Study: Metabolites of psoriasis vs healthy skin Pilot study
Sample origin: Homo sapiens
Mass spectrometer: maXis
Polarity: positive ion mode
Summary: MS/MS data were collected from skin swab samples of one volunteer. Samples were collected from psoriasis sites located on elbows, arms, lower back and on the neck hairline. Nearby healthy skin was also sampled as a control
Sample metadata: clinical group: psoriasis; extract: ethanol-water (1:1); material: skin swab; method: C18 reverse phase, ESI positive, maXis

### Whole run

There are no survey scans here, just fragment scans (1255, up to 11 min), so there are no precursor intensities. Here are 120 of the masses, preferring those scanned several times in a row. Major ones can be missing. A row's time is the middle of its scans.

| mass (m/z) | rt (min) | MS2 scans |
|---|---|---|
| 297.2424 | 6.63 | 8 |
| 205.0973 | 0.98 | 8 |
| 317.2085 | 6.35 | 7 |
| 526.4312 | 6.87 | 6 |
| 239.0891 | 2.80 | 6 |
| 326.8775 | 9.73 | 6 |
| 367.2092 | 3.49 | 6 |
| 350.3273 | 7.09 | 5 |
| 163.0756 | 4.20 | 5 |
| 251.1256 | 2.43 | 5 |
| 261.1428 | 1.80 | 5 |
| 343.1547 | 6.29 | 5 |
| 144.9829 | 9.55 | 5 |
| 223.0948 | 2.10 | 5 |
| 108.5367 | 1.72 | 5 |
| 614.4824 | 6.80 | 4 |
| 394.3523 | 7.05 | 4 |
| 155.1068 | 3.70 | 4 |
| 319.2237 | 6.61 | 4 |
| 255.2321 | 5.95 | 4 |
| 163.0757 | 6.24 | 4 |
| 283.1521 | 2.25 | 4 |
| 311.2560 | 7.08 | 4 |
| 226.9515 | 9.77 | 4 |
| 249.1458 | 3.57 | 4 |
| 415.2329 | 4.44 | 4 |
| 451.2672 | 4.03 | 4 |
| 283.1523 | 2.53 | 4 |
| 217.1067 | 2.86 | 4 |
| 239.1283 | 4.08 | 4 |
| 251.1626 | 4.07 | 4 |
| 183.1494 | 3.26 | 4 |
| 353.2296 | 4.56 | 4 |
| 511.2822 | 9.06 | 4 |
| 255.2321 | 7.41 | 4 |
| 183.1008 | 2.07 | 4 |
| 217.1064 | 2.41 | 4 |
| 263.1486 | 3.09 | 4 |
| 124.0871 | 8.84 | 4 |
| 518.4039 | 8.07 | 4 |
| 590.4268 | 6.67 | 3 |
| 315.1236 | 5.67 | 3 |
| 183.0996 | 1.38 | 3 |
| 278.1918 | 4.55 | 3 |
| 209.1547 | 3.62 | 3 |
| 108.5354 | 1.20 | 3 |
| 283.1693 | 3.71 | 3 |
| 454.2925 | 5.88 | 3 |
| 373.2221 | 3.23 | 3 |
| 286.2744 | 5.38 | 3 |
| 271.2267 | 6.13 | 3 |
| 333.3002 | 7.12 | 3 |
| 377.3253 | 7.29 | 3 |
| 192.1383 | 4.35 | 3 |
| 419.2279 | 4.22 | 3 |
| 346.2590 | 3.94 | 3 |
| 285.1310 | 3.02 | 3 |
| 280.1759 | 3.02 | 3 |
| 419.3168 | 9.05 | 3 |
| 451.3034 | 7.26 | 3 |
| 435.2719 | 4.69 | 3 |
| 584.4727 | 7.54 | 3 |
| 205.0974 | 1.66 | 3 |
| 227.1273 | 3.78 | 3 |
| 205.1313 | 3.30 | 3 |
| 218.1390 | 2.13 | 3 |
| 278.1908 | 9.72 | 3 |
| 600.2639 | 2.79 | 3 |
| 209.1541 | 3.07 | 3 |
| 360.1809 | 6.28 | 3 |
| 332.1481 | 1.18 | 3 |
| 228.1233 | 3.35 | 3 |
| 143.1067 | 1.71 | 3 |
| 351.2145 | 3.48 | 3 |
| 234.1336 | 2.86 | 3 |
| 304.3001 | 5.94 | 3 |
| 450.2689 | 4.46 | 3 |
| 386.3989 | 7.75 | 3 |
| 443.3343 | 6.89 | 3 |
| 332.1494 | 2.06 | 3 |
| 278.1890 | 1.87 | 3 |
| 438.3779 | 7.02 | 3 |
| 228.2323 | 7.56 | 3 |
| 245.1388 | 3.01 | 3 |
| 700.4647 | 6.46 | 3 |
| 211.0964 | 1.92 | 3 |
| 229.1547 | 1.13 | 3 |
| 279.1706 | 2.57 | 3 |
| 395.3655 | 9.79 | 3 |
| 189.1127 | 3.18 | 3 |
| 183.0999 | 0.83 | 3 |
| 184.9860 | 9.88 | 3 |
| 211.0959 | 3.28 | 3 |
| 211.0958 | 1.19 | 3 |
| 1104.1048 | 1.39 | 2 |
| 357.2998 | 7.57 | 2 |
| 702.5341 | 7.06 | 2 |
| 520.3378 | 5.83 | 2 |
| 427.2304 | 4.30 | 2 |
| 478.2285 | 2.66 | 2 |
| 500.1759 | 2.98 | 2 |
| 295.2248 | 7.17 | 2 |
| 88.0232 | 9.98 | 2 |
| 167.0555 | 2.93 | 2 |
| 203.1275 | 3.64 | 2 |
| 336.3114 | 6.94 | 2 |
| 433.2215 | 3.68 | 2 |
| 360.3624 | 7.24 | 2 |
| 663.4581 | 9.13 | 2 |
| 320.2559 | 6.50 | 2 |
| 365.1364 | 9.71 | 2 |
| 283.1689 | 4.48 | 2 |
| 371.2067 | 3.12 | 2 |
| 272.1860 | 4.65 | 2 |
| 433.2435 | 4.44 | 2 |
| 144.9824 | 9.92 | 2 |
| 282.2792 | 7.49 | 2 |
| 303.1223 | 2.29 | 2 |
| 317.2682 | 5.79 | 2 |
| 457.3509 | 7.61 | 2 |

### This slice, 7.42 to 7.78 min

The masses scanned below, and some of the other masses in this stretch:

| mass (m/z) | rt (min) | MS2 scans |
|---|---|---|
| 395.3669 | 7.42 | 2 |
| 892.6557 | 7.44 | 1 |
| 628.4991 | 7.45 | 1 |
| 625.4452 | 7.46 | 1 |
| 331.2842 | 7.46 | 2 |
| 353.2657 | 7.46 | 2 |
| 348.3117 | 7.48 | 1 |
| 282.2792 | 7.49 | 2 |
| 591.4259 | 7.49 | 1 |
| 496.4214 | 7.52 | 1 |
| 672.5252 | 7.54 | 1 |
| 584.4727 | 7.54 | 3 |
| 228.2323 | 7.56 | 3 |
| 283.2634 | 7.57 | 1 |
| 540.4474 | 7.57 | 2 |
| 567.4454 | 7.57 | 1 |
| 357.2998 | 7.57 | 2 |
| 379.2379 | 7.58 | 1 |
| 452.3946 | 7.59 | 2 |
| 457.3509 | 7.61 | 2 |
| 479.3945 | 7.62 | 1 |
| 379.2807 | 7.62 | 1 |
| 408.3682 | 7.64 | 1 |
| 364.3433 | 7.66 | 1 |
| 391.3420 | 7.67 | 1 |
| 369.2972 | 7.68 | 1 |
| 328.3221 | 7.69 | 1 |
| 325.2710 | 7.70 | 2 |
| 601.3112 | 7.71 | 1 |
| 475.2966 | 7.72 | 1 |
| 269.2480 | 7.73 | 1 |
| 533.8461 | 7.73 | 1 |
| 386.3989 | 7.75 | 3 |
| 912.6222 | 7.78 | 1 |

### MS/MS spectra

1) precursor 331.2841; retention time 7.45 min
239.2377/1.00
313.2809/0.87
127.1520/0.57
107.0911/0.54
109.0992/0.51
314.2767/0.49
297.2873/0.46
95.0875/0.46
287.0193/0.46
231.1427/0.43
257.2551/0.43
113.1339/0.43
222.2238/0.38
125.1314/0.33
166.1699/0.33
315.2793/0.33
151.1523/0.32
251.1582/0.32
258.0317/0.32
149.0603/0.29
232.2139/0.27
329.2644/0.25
Tentatively the lipid MG 16:0 (C19H38O4, [M+H]+). Some main peaks are unassigned, so the spectrum may be mixed.

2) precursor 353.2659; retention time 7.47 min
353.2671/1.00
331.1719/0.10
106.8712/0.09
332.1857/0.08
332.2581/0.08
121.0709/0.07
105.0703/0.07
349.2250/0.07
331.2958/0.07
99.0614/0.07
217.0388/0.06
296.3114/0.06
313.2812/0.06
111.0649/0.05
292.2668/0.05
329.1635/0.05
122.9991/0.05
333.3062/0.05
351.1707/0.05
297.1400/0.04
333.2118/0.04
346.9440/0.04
Comes out with scan 1, and the two masses fit one molecule, C19H38O4, as [M+H]+ there and [M+Na]+ here. That would make the ion C19H38NaO4+.

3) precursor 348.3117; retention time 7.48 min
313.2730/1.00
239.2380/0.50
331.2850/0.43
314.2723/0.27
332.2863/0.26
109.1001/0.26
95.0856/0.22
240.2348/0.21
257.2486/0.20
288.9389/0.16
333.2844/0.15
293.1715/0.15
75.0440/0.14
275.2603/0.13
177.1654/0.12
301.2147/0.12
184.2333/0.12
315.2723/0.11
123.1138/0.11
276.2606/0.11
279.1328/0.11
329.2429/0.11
Comes out with scan 1, and together they fit one molecule, C19H38O4, as [M+H]+ there and [M+NH4]+ here. Tentatively the lipid MG 16:0 (C19H38O4, [M+NH4]+).

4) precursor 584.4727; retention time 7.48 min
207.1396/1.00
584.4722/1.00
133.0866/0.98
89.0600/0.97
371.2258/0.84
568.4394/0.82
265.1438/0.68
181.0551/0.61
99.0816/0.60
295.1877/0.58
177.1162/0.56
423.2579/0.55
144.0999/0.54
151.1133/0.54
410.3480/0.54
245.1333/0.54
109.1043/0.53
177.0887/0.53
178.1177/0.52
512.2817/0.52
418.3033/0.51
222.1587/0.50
Best ion formula, uncertain: C30H66NO9+. This scan alone may not settle the call.

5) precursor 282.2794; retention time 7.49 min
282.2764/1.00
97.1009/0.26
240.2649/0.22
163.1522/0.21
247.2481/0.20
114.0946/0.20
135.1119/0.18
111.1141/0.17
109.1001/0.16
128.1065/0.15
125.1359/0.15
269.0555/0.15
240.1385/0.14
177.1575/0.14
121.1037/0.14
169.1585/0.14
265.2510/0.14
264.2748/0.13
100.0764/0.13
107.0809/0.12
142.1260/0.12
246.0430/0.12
Small ions: 169.1585 C11H21O+, 100.0764 C5H10NO+, 97.1009 C7H13+.

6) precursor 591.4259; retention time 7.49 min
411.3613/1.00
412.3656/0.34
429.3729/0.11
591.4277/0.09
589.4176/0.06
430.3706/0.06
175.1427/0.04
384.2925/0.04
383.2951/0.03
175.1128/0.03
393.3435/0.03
Tentatively CCC(CCC(C)C1CCC2C3C(=O)C=C4CC(OC5OC(CO)C(O)C(O)C5O)CCC4(C)C3CCC12C)C(C)C or a related isomer (C35H58O7, [M+H]+). Likely class: Steroids and steroid derivatives.
Fragment ions:
- 591.4277 C35H59O7+ precursor
- 429.3729 C29H49O2+
- 411.3613 C29H47O+

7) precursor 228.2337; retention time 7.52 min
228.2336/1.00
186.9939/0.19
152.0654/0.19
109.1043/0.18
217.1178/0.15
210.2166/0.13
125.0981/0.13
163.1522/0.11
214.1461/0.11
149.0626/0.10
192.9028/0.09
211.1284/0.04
Best ion formula, uncertain: C14H30NO+. This scan alone may not settle the call. Some main peaks are unassigned, so the spectrum may be mixed.

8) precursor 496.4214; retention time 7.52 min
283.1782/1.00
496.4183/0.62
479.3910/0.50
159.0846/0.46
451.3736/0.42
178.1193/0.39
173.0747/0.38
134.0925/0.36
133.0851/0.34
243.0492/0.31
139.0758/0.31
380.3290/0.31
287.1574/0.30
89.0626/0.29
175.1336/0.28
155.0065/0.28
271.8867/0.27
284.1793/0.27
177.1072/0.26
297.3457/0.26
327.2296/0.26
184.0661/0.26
Likely formula C26H54O7 ([M+NH4]+, ion C26H58NO7+). Some main peaks are unassigned, so the spectrum may be mixed.

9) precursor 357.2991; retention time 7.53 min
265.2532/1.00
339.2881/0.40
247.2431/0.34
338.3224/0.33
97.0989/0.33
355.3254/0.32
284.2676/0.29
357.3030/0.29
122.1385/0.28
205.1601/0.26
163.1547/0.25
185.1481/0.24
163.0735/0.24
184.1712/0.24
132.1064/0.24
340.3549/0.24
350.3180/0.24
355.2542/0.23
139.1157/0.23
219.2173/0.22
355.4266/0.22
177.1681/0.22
Best ion formula, uncertain: C21H41O4+. Some main peaks are unassigned, so the spectrum may be mixed.

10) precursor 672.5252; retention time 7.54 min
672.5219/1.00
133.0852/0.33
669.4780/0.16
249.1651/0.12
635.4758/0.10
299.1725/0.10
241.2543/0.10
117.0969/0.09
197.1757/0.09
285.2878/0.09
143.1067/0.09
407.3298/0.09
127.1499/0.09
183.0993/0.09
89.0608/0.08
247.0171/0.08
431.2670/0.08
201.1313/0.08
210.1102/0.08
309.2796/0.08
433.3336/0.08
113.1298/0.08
Small ions: 143.1067 C8H15O2+.

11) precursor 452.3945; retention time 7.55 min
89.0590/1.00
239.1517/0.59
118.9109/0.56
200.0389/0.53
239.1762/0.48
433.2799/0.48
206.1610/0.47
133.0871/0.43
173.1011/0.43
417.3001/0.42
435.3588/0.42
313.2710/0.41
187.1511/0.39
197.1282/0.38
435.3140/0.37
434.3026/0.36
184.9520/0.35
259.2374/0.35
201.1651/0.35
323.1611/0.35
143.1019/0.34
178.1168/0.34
Best ion formula, uncertain: C24H54NO6+. This scan alone may not settle the call. Some main peaks are unassigned, so the spectrum may be mixed.

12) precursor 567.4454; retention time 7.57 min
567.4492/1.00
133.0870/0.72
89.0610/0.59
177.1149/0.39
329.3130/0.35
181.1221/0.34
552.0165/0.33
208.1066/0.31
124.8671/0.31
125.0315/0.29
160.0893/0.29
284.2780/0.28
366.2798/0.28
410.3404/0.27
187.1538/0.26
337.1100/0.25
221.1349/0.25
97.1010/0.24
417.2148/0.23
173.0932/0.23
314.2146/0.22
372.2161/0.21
Best ion formula, uncertain: C30H63O9+. This scan alone may not settle the call. Some main peaks are unassigned, so the spectrum may be mixed.

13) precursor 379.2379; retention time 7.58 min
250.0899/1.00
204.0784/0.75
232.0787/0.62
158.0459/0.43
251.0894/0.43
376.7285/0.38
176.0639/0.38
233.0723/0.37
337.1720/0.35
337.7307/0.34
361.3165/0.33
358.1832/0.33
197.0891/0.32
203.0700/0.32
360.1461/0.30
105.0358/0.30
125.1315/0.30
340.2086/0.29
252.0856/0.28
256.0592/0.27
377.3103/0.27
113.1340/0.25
Composition C24H31N2O2+; not identified further. This scan alone may not settle the call. Some main peaks are unassigned, so the spectrum may be mixed.

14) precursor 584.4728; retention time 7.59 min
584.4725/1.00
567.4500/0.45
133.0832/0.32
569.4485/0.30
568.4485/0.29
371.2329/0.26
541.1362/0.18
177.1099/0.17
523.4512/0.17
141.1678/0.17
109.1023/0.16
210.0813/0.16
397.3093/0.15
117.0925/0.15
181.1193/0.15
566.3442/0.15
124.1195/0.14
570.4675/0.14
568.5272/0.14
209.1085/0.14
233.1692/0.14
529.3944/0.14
Best ion formula, uncertain: C30H66NO9+. This scan alone may not settle the call. Some main peaks are unassigned, so the spectrum may be mixed.

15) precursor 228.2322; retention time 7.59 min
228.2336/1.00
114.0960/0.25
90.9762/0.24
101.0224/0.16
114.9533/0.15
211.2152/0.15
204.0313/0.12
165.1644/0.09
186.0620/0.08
Best ion formula, uncertain: C14H30NO+. This scan alone may not settle the call.

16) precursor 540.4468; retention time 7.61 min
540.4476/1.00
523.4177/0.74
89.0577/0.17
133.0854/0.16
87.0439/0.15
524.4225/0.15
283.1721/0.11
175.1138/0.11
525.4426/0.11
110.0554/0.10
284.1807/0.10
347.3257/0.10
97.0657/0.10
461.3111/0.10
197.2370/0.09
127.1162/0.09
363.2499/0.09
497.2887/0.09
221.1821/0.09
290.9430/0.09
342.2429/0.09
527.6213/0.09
Best ion formula, uncertain: C28H62NO8+. This scan alone may not settle the call.

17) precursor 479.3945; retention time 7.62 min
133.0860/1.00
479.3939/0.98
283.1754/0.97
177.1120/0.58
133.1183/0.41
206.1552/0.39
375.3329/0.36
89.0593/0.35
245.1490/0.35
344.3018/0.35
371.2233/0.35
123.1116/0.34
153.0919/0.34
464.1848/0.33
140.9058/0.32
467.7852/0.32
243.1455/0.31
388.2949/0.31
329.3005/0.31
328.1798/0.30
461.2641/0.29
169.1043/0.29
Likely formula C26H54O7 ([M+H]+, ion C26H55O7+). Some main peaks are unassigned, so the spectrum may be mixed.

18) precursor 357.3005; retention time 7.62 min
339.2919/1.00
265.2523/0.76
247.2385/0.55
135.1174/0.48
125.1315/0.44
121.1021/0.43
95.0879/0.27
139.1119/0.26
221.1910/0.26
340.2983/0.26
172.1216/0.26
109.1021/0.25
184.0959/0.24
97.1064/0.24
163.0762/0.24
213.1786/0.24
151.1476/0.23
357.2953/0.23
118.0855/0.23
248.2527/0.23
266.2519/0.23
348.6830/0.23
Composition C21H41O4+; not identified further.

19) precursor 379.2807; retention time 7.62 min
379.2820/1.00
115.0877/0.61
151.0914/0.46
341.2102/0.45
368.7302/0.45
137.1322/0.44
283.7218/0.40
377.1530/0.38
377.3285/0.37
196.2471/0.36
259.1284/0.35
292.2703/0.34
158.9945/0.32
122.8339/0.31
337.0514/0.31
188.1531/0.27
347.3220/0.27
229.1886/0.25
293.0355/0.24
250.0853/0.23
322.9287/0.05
Best ion formula, uncertain: C21H40NaO4+. This ion alone may not settle the call. Some main peaks are unassigned, so the spectrum may be mixed.

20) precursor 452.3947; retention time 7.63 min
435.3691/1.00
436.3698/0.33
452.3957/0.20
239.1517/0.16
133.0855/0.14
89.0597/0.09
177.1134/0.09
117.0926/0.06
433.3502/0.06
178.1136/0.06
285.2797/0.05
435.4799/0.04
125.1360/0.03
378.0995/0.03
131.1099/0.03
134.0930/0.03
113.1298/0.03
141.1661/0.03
Best ion formula, uncertain: C24H54NO6+. This scan alone may not settle the call.
Ranked candidates for C24H50O6 [M+NH4]+:
- CCCCCCCCCCCCCCOCCOCCOCCOCCOCCO 0.24
- other 0.76
Fragment ions:
- 452.3957 C24H54NO6+ precursor
- 435.3691 C24H51O6+ loss of NH3

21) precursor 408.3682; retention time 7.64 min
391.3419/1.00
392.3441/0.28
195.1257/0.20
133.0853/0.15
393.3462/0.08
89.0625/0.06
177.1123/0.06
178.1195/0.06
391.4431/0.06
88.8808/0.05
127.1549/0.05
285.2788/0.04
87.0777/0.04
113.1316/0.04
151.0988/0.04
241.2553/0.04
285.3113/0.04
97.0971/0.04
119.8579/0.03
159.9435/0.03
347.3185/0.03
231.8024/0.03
Best ion formula, uncertain: C22H50NO5+. This scan alone may not settle the call.
Ranked candidates for C22H46O5 [M+NH4]+:
- 2-[2-[2-(2-tetradecoxyethoxy)ethoxy]ethoxy]ethanol, CCCCCCCCCCCCCCOCCOCCOCCOCCO 0.24
- other 0.76
Fragment ions:
- 391.3419 C22H47O5+ loss of NH3
- 113.1316 C8H17+

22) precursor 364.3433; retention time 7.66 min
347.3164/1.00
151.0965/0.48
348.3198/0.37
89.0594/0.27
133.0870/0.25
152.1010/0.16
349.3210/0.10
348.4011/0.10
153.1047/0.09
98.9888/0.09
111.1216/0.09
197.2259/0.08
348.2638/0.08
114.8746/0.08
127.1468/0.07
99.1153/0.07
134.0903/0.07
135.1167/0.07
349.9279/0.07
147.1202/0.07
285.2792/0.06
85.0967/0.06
Best ion formula, uncertain: C20H46NO4+. This scan alone may not settle the call.
Ranked candidates for C20H42O4 [M+NH4]+:
- 2-[2-(2-tetradecoxyethoxy)ethoxy]ethanol, CCCCCCCCCCCCCCOCCOCCOCCO 0.23
- 2-[2-(2-tetradecan-2-yloxyethoxy)ethoxy]ethanol, CCCCCCCCCCCCC(C)OCCOCCOCCO 0.04
- other 0.73
Fragment ions:
- 347.3164 C20H43O4+ loss of NH3
- 285.2792 C18H37O2+
- 197.2259 C14H29+
- 151.0965 C6H15O4+
- 135.1167 C10H15+

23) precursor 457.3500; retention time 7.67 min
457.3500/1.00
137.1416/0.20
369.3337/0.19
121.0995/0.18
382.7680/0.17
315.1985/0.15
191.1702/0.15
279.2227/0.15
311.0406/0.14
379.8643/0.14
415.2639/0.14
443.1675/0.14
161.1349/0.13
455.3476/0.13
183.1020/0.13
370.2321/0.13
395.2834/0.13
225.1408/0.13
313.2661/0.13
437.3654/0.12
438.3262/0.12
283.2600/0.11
Best ion formula, uncertain: C24H50NaO6+. This ion alone may not settle the call.

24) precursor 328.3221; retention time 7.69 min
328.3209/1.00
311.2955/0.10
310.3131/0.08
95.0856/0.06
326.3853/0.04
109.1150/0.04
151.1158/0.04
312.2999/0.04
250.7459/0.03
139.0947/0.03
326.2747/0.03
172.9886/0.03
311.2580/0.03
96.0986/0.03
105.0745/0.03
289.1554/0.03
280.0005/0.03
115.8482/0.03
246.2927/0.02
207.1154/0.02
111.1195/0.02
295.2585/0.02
Composition C20H42NO2+; not identified further.

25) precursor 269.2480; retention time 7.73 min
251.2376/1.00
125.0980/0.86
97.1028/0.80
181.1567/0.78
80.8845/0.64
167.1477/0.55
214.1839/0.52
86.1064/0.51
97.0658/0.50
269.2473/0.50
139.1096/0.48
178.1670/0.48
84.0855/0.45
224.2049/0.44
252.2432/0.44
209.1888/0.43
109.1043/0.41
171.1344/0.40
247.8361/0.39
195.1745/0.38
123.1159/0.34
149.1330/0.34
Tentatively the lipid FA 17:1 (C17H32O2, [M+H]+). Some main peaks are unassigned, so the spectrum may be mixed.

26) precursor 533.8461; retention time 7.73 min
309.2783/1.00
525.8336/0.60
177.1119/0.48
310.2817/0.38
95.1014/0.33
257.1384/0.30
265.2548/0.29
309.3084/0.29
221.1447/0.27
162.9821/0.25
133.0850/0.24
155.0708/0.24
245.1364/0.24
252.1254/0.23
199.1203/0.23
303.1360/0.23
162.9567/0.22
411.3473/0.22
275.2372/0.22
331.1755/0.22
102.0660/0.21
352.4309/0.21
Small ions: 155.0708 C8H11O3+, 102.0660 C3H8N3O+.

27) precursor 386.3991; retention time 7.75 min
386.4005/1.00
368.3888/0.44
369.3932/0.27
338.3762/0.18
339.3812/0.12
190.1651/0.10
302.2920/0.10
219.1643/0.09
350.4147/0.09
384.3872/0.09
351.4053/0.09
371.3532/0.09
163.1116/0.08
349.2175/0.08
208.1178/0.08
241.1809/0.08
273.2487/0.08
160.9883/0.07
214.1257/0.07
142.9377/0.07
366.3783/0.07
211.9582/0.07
Best ion formula, uncertain: C24H52NO2+.

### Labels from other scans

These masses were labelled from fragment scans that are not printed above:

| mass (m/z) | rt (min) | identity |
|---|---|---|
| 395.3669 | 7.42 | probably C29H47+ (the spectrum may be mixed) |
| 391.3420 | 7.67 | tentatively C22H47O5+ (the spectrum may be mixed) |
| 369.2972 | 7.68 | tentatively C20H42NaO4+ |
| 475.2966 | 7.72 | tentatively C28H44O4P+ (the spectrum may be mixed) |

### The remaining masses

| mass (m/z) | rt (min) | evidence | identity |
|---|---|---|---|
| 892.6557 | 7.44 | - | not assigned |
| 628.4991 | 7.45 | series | probably a PEG-type polymer or detergent, in a series with steps of C2H4O |
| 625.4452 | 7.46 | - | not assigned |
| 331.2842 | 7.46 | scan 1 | tentatively MG 16:0, C19H38O4 [M+H]+ (the spectrum may be mixed) |
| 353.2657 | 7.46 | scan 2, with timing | probably [M+Na]+ of the molecule that gives 331.2842 (tentatively MG 16:0) |
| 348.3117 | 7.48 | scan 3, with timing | probably [M+NH4]+ of the molecule that gives 331.2842 (tentatively MG 16:0) |
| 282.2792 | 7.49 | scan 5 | not assigned |
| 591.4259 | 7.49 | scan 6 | tentatively CCC(CCC(C)C1CCC2C3C(=O)C=C4CC(OC5OC(CO)C(O)C(O)C5O)CCC4(C)C3CCC12C)C(C)C or an isomer, C35H58O7 [M+H]+ |
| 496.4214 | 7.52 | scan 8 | probably C26H54O7 [M+NH4]+ (the spectrum may be mixed), in a PEG-type series, so probably a contaminant |
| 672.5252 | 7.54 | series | probably a PEG-type polymer or detergent, in a series with steps of C2H4O |
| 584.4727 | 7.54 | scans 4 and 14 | tentatively C30H66NO9+, in a PEG-type series, so probably a contaminant |
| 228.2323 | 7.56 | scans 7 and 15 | tentatively C14H30NO+ (the spectrum may be mixed) |
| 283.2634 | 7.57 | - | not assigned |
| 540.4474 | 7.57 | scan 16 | tentatively C28H62NO8+, in a PEG-type series, so probably a contaminant |
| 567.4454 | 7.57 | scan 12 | tentatively C30H63O9+ (the spectrum may be mixed) |
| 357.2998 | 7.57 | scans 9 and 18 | tentatively C21H41O4+ (the spectrum may be mixed) |
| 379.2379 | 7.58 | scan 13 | probably C24H31N2O2+ (the spectrum may be mixed) |
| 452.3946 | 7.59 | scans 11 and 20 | tentatively C24H54NO6+ (the spectrum may be mixed), in a PEG-type series, so probably a contaminant |
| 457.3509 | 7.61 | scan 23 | tentatively C24H50NaO6+ |
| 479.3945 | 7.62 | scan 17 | probably C26H54O7 [M+H]+ (the spectrum may be mixed) |
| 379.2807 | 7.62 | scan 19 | tentatively C21H40NaO4+ (the spectrum may be mixed) |
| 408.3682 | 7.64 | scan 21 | tentatively C22H50NO5+, in a PEG-type series, so probably a contaminant |
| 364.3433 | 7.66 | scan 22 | tentatively C20H46NO4+, in a PEG-type series, so probably a contaminant |
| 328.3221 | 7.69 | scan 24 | probably C20H42NO2+ |
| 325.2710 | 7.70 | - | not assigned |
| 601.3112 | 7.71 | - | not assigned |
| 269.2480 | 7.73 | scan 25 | tentatively FA 17:1, C17H32O2 [M+H]+ (the spectrum may be mixed) |
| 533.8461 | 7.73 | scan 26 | not assigned |
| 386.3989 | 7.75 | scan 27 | tentatively C24H52NO2+ |
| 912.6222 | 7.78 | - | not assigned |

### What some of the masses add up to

- At 7.46 min, 3 masses probably come from one molecule, tentatively MG 16:0 (C19H38O4): 331.2842 [M+H]+, 353.2657 [M+Na]+ and 348.3117 [M+NH4]+.